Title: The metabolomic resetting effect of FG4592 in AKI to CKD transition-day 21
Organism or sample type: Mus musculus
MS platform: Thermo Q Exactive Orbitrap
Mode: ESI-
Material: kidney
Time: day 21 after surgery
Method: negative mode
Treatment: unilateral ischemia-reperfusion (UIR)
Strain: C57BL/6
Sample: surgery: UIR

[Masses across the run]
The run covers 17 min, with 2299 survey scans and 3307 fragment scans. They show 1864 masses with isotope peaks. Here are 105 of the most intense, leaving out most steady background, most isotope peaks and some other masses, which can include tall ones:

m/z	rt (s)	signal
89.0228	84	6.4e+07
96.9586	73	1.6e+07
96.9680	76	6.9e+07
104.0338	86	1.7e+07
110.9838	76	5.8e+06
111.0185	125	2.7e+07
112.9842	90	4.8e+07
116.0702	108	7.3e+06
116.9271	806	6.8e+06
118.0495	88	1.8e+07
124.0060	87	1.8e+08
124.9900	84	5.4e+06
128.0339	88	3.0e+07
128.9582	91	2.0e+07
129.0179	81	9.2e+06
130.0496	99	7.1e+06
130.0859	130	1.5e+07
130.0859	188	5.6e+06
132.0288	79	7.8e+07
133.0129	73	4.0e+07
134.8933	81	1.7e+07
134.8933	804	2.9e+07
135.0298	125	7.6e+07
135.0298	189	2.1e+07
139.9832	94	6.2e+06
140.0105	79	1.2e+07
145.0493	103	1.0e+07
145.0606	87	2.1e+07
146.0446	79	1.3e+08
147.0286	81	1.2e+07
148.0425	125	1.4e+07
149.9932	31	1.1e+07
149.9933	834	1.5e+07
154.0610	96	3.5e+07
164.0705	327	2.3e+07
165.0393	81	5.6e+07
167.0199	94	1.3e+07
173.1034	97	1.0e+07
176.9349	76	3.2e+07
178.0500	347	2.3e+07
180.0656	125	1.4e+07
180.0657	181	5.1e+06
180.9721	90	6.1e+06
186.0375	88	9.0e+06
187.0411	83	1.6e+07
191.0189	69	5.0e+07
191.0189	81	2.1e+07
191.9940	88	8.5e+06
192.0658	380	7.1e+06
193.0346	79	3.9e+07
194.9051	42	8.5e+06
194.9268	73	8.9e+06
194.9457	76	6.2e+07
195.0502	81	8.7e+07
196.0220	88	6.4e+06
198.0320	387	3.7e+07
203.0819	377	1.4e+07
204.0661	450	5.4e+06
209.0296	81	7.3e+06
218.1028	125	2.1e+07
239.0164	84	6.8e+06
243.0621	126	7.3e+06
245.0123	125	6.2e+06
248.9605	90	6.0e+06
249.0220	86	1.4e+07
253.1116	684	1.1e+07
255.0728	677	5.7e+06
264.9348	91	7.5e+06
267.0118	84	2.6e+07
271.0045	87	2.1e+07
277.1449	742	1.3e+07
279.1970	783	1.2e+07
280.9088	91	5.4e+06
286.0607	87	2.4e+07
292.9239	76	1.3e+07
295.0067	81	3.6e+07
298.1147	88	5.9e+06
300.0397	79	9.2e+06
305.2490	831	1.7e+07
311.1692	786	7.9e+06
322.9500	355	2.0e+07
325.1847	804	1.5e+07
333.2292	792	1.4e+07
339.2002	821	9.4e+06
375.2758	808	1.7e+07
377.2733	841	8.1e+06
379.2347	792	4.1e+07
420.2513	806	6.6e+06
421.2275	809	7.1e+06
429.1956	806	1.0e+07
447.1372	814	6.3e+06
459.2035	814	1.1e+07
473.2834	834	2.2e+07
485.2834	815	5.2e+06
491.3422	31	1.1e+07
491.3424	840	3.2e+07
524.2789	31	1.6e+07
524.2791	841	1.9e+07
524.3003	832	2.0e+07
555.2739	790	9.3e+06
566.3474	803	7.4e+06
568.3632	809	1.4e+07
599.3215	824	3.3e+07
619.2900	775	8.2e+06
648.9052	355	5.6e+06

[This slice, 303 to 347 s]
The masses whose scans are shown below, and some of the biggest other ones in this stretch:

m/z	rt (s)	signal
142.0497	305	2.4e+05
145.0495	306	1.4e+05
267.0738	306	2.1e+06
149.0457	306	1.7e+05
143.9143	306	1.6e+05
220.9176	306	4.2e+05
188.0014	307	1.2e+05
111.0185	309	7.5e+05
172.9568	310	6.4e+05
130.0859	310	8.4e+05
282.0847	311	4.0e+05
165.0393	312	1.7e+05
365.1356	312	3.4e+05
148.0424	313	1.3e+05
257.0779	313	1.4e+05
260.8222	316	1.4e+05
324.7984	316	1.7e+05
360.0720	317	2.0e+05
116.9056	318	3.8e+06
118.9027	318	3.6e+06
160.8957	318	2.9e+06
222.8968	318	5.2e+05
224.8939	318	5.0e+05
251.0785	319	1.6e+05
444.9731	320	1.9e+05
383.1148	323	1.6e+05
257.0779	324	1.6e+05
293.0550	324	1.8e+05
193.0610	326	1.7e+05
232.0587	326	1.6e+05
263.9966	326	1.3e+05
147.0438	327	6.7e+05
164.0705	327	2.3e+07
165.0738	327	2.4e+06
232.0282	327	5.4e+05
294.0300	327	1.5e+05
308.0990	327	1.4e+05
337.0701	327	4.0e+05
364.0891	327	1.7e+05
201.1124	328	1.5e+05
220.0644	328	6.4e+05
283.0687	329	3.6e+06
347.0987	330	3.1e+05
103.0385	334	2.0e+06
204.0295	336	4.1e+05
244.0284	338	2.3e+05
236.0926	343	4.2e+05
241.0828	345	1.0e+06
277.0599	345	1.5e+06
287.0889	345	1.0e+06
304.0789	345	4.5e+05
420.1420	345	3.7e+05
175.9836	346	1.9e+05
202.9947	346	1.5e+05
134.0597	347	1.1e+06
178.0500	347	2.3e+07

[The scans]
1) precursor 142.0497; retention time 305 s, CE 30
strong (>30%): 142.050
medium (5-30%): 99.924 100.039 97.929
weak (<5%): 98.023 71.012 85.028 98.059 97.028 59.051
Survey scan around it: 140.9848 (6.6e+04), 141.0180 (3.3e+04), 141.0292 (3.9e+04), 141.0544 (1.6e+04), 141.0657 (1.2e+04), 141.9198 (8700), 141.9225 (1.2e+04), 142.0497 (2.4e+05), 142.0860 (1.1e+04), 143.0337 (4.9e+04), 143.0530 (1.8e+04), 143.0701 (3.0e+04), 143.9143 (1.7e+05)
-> Losses from the precursor: C2H2O to 100.039, CO2 to 98.059, CH3NO to 97.028. Assigned ions: 100.039 C4H6NO2-, 98.023 C4H4NO2-, 71.012 C3H3O2-. Ion C6H8NO3-, likely [M-H]- of C6H9NO3; structure open. (p = 0.81)

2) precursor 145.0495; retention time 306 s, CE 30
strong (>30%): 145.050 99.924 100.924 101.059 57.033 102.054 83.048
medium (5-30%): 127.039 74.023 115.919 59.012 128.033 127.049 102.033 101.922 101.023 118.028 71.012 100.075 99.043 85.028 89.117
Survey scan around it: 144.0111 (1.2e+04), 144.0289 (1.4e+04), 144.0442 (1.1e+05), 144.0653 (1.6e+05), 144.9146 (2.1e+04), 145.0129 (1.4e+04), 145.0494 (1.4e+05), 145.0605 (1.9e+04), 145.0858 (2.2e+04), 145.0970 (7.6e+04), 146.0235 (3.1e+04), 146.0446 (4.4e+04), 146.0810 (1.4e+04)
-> Losses from the precursor: H2O to 127.039, CO2 to 101.059. Best ion formula, uncertain: C6H9O4-. This scan alone may not settle the call. The spectrum may be mixed.

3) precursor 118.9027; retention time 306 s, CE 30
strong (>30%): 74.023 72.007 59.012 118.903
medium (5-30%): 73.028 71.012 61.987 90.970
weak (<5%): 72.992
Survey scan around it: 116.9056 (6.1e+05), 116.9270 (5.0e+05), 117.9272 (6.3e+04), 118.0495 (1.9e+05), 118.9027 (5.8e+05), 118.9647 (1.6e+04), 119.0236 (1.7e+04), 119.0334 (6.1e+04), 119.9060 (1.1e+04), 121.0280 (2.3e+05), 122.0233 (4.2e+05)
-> Formula: undetermined. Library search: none.

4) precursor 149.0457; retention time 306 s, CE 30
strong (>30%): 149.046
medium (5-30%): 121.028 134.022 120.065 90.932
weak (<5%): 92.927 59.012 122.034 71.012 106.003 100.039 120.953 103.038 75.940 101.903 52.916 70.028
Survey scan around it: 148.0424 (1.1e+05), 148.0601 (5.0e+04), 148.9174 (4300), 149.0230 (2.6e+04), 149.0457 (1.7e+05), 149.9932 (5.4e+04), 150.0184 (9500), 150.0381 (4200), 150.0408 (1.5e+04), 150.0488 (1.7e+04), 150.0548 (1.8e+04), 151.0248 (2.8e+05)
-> Best ion formula, uncertain: C5H9O5-. Another ion of the same compound would help confirm this.

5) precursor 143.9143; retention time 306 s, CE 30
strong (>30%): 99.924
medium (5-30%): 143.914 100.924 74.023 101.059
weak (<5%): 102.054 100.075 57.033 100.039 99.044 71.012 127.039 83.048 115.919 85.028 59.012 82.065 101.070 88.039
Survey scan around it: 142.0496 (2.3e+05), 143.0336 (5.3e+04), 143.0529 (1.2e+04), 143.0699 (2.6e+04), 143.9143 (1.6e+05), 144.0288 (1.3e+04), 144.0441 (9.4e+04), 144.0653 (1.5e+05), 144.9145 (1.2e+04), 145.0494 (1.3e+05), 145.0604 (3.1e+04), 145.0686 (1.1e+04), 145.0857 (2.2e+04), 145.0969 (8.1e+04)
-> Losses from the precursor: CO2 to 99.924. Formula: undetermined. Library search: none. The spectrum may be mixed.

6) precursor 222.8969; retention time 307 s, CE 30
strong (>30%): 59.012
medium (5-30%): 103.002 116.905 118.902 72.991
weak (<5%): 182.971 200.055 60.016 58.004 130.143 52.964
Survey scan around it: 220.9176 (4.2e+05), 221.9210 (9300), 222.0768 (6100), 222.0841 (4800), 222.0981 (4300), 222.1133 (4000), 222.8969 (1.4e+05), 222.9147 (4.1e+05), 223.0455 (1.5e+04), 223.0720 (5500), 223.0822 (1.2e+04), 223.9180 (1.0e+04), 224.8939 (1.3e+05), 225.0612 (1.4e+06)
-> Formula: undetermined. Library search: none. The spectrum may be mixed.

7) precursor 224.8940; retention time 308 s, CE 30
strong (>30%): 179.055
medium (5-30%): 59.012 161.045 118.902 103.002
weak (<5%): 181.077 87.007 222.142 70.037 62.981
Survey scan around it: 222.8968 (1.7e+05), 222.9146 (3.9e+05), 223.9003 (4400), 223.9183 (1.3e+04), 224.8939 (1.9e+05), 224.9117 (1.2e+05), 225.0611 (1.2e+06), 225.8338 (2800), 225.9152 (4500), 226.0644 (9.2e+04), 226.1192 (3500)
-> Formula: undetermined. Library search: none. The spectrum may be mixed.

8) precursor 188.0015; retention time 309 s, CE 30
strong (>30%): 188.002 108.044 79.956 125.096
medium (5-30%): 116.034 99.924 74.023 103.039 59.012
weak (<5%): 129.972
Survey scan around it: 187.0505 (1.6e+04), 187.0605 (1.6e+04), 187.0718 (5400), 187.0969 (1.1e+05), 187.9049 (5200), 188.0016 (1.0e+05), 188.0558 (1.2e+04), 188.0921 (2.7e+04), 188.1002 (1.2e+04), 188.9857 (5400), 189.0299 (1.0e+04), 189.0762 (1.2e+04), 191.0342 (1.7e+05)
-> Fragments: 116.034 C4H6NO3-, 108.044 C6H6NO-. Ion C6H6NO4S-, likely [M-H]- of C6H7NO4S; structure open. (p = 0.99).
Candidates for C6H7NO4S [M-H]-, with the chance of each:
2-Aminophenyl sulfate, Nc1ccccc1OS(=O)(=O)O: 0.04
2-aminophenol-4-sulfonic acid, Nc1cc(S(=O)(=O)O)ccc1O: 0.04
4-aminophenyl hydrogen sulfate, Nc1ccc(OS(=O)(=O)O)cc1: 0.03
something else: 0.89

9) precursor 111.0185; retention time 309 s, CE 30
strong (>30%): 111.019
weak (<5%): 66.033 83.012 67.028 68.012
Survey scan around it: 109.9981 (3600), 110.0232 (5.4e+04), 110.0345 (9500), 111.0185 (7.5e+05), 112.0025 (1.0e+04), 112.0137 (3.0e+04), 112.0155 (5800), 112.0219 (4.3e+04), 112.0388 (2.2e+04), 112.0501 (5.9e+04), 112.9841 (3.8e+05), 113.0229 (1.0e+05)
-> Losses from the precursor: HNCO to 68.012, CO2 to 67.028. Fragments: 68.012 C3H2NO-, 67.028 C3H3N2-. Ion C4H3N2O2-, likely [M-H]- of C4H4N2O2; structure open.

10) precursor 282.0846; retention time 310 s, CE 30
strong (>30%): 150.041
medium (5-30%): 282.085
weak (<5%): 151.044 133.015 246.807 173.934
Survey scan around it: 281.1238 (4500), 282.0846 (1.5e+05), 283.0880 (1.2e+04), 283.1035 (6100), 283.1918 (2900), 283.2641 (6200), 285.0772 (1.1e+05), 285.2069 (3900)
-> Losses from the precursor: C5H8O4 to 150.041. Likely Guanosine, Nc1nc2c(ncn2C2OC(CO)C(O)C2O)c(=O)[nH]1 or a close isomer (C10H13N5O5, [M-H]-). (p = 0.82). Likely class: Purine nucleosides.
Candidates for C10H13N5O5 [M-H]-, with the chance of each:
Guanosine, Nc1nc2c(ncn2C2OC(CO)C(O)C2O)c(=O)[nH]1: 0.33
Crotonoside, Nc1nc(O)nc2c1ncn2C1OC(CO)C(O)C1O: 0.06
something else: 0.61

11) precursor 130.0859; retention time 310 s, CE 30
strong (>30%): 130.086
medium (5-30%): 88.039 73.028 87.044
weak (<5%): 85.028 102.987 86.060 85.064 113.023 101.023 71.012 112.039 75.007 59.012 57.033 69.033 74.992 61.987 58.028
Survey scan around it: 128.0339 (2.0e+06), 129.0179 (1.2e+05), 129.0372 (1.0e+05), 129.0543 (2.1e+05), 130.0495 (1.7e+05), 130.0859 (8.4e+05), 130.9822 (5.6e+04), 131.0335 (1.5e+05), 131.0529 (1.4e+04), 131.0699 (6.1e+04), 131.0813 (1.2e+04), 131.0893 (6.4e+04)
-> Losses from the precursor: C3H6 to 88.039, CH3NO to 85.064, C2H7N to 85.028, C3H9N to 71.012. Peaks explained: 88.039 C3H6NO2-, 87.044 C4H7O2-, 73.028 C3H5O2-. Best ion formula, uncertain: C6H12NO2-. (p = 0.89)

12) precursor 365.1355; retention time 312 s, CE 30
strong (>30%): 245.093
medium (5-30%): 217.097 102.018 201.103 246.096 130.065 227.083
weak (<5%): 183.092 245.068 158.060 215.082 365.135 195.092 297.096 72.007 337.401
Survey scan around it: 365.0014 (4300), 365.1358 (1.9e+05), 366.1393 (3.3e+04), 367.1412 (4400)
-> Assigned product ions: 217.097 C12H13N2O2-, 102.018 C3H4NO3-. Ion C17H21N2O7-, likely [M-H]- of C17H22N2O7; structure open.

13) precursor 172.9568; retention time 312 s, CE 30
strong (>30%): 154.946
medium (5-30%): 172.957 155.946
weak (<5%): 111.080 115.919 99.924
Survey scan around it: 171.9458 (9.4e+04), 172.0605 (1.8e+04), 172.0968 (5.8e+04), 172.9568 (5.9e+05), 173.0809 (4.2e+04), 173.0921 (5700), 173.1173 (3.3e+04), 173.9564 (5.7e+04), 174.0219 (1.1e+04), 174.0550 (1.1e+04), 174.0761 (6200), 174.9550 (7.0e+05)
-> Likely inorganic or metal-containing ion. (p = 0.80)

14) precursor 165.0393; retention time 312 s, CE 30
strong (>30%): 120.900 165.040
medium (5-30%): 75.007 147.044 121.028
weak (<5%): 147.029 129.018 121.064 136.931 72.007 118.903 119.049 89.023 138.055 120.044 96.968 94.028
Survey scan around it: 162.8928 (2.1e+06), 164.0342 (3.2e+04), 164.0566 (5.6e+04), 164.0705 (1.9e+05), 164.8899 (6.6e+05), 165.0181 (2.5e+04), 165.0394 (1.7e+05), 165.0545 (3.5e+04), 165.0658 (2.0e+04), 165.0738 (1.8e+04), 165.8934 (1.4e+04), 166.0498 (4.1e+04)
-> Assigned ions: 147.029 C5H7O5-, 75.007 C2H3O3-. Best ion formula, uncertain: C5H9O6-. Much of the strong signal is not assigned to this ion. The spectrum may be mixed.

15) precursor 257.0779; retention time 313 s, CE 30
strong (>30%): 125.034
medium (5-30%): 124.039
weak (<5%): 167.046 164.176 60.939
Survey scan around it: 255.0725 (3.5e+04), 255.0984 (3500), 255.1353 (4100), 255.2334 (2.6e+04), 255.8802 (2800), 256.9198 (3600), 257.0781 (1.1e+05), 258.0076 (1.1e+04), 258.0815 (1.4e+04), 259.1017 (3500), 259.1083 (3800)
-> Losses from the precursor: C5H8O4 to 125.034. Tentatively 5-Methyluridine, Cc1cn(C2OC(CO)C(O)C2O)c(=O)[nH]c1=O (C10H14N2O6, [M-H]-). (p = 0.51). Likely class: Pyrimidine nucleosides. This scan alone may not settle the call.
Candidates for C10H14N2O6 [M-H]-, with the chance of each:
5-Methyluridine, Cc1cn(C2OC(CO)C(O)C2O)c(=O)[nH]c1=O: 0.51
Cc1cn(C2OCC(O)(CO)C2O)c(=O)[nH]c1=O: 0.04
Cc1cn(C2(O)COC(CO)C2O)c(=O)[nH]c1=O: 0.03
5-methyl-1-(3,4,5-trihydroxyoxan-2-yl)pyrimidine-2,4-dione, Cc1cn(C2OCC(O)C(O)C2O)c(=O)[nH]c1=O: 0.03
Cc1c(C2OC(CO)C(O)C2O)[nH]c(=O)[nH]c1=O: 0.03
something else: 0.36

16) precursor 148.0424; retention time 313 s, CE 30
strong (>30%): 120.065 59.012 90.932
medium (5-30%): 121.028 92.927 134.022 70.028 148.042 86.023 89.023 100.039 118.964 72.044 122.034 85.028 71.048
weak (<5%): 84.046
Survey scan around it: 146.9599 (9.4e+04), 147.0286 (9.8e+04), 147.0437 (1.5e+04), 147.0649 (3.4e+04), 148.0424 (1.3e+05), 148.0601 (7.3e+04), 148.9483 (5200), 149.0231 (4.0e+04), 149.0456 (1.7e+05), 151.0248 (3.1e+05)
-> Small ions: 86.023 C3H4NO2-, 72.044 C3H6NO-, 70.028 C3H4NO-, 59.012 C2H3O2-. Formula: undetermined. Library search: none.

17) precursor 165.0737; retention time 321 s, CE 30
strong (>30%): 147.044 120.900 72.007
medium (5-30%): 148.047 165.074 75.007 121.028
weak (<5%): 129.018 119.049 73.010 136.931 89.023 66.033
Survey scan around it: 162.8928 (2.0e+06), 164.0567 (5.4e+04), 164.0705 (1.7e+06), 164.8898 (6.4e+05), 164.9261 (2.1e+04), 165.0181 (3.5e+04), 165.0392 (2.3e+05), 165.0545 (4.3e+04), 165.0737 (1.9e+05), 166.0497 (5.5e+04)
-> [M-H]- of C9H11NO2, probably Phenylalanine, NC(Cc1ccccc1)C(=O)O. (p = 0.89) Likely class: Carboxylic acids and derivatives. The selected precursor is its M+1 isotope peak. The spectrum may be mixed.

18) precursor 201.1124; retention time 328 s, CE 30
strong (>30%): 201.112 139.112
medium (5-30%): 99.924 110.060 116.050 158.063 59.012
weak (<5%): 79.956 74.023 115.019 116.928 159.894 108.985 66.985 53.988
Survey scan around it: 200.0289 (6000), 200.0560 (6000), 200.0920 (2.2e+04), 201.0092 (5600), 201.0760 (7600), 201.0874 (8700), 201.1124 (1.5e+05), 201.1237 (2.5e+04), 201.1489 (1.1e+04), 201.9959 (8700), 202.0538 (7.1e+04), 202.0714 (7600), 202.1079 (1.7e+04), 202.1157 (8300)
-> Fragment formulas: 139.112 C9H15O-, 59.012 C2H3O2-. Ion C10H17O4-, likely [M-H]- of C10H18O4; structure open. (p = 0.93) Likely class: Fatty Acyls.

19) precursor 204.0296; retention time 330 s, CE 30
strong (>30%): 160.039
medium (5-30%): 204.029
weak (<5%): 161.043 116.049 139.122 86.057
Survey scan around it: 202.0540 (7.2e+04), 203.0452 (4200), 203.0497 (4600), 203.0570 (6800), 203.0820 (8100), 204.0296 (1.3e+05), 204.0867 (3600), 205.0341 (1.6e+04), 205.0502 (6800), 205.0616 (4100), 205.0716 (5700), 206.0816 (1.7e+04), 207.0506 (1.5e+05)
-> Ion C10H6NO4-, likely [M-H]- of C10H7NO4; structure open. (p = 0.99).
Candidates for C10H7NO4 [M-H]-, with the chance of each:
xanthurenic acid, O=C(O)c1cc(O)c2cccc(O)c2n1: 0.30
O=C(O)c1cc(=O)[nH]c2c(O)cccc12: 0.04
something else: 0.66

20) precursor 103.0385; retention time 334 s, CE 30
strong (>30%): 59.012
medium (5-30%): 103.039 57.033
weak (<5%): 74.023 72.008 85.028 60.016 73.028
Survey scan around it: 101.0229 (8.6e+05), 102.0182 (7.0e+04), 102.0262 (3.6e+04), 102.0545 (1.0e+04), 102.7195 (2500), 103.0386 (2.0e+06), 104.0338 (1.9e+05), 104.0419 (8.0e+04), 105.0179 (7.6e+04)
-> Small ions: 59.012 C2H3O2-, 57.033 C3H5O-. Formula: undetermined. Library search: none.

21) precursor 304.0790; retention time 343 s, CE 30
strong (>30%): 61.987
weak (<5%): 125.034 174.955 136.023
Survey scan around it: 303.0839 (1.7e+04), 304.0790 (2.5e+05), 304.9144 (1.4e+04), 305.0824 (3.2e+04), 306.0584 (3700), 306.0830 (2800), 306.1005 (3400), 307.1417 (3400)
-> Composition C13H15NNaO6-; not identified further. (p = 0.91) Likely class: Carboxylic acids and derivatives. Another ion of the same compound would help confirm this.

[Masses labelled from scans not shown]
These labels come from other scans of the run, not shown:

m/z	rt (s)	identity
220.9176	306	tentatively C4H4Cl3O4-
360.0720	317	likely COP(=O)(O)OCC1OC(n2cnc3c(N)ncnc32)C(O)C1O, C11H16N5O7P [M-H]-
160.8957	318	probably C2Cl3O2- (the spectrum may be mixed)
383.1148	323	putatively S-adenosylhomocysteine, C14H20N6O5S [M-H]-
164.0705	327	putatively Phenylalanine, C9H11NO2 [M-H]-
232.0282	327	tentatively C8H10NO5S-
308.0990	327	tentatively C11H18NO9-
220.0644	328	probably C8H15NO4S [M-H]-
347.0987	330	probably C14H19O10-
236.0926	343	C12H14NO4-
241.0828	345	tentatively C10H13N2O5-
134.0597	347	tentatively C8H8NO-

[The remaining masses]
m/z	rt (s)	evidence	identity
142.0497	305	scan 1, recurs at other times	probably C6H9NO3 [M-H]- (perhaps background, or a peak's tail)
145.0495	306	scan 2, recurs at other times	tentatively C6H9O4- (the spectrum may be mixed) (perhaps background, or a peak's tail)
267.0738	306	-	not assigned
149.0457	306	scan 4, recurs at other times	tentatively C5H9O5- (perhaps background, or a peak's tail)
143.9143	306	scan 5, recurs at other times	not assigned (perhaps background, or a peak's tail)
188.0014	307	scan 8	probably C6H7NO4S [M-H]-
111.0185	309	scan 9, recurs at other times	probably C4H4N2O2 [M-H]- (perhaps background, or a peak's tail)
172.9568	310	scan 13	probably an inorganic or metal-containing ion
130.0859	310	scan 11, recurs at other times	tentatively C6H12NO2- (perhaps background, or a peak's tail)
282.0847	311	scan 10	likely Guanosine or an isomer, C10H13N5O5 [M-H]-
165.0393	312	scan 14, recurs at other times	tentatively C5H9O6- (the spectrum may be mixed) (perhaps background, or a peak's tail)
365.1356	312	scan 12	probably C17H22N2O7 [M-H]-
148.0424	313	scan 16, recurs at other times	not assigned (perhaps background, or a peak's tail)
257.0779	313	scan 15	tentatively 5-Methyluridine, C10H14N2O6 [M-H]-
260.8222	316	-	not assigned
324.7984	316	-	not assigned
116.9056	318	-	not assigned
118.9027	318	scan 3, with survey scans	probably an isotope peak of 116.9056
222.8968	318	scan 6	not assigned
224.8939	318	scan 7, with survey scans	probably an isotope peak of 222.8968
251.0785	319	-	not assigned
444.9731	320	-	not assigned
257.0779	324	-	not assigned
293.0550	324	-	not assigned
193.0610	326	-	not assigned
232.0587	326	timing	probably [M-H+HCOONa]- of the molecule that gives 164.0705 (putatively Phenylalanine)
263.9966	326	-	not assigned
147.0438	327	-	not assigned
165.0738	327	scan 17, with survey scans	probably an isotope peak of 164.0705
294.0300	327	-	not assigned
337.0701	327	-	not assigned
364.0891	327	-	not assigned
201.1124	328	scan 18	probably C10H18O4 [M-H]-
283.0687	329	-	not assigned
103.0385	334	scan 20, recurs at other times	not assigned (perhaps background, or a peak's tail)
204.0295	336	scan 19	probably C10H7NO4 [M-H]-
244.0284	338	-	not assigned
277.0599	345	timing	probably [M+Cl]- of the molecule that gives 241.0828 (tentatively C10H14N2O5)
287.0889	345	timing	probably [M+HCOO]- of the molecule that gives 241.0828 (tentatively C10H14N2O5)
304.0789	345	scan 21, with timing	probably C13H15NNaO6-, though it may just be [M+NO3]- of the molecule that gives 241.0828 (tentatively C10H14N2O5)
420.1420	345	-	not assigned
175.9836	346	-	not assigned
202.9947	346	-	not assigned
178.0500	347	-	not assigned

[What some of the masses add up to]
- At 327 s, 2 masses probably come from one molecule, putatively Phenylalanine (C9H11NO2): 164.0705 [M-H]- and 232.0587 [M-H+HCOONa]-.
- At 345 s, 3 masses probably come from one molecule, C10H14N2O5: 241.0828 [M-H]-, 287.0889 [M+HCOO]- and 277.0599 [M+Cl]-.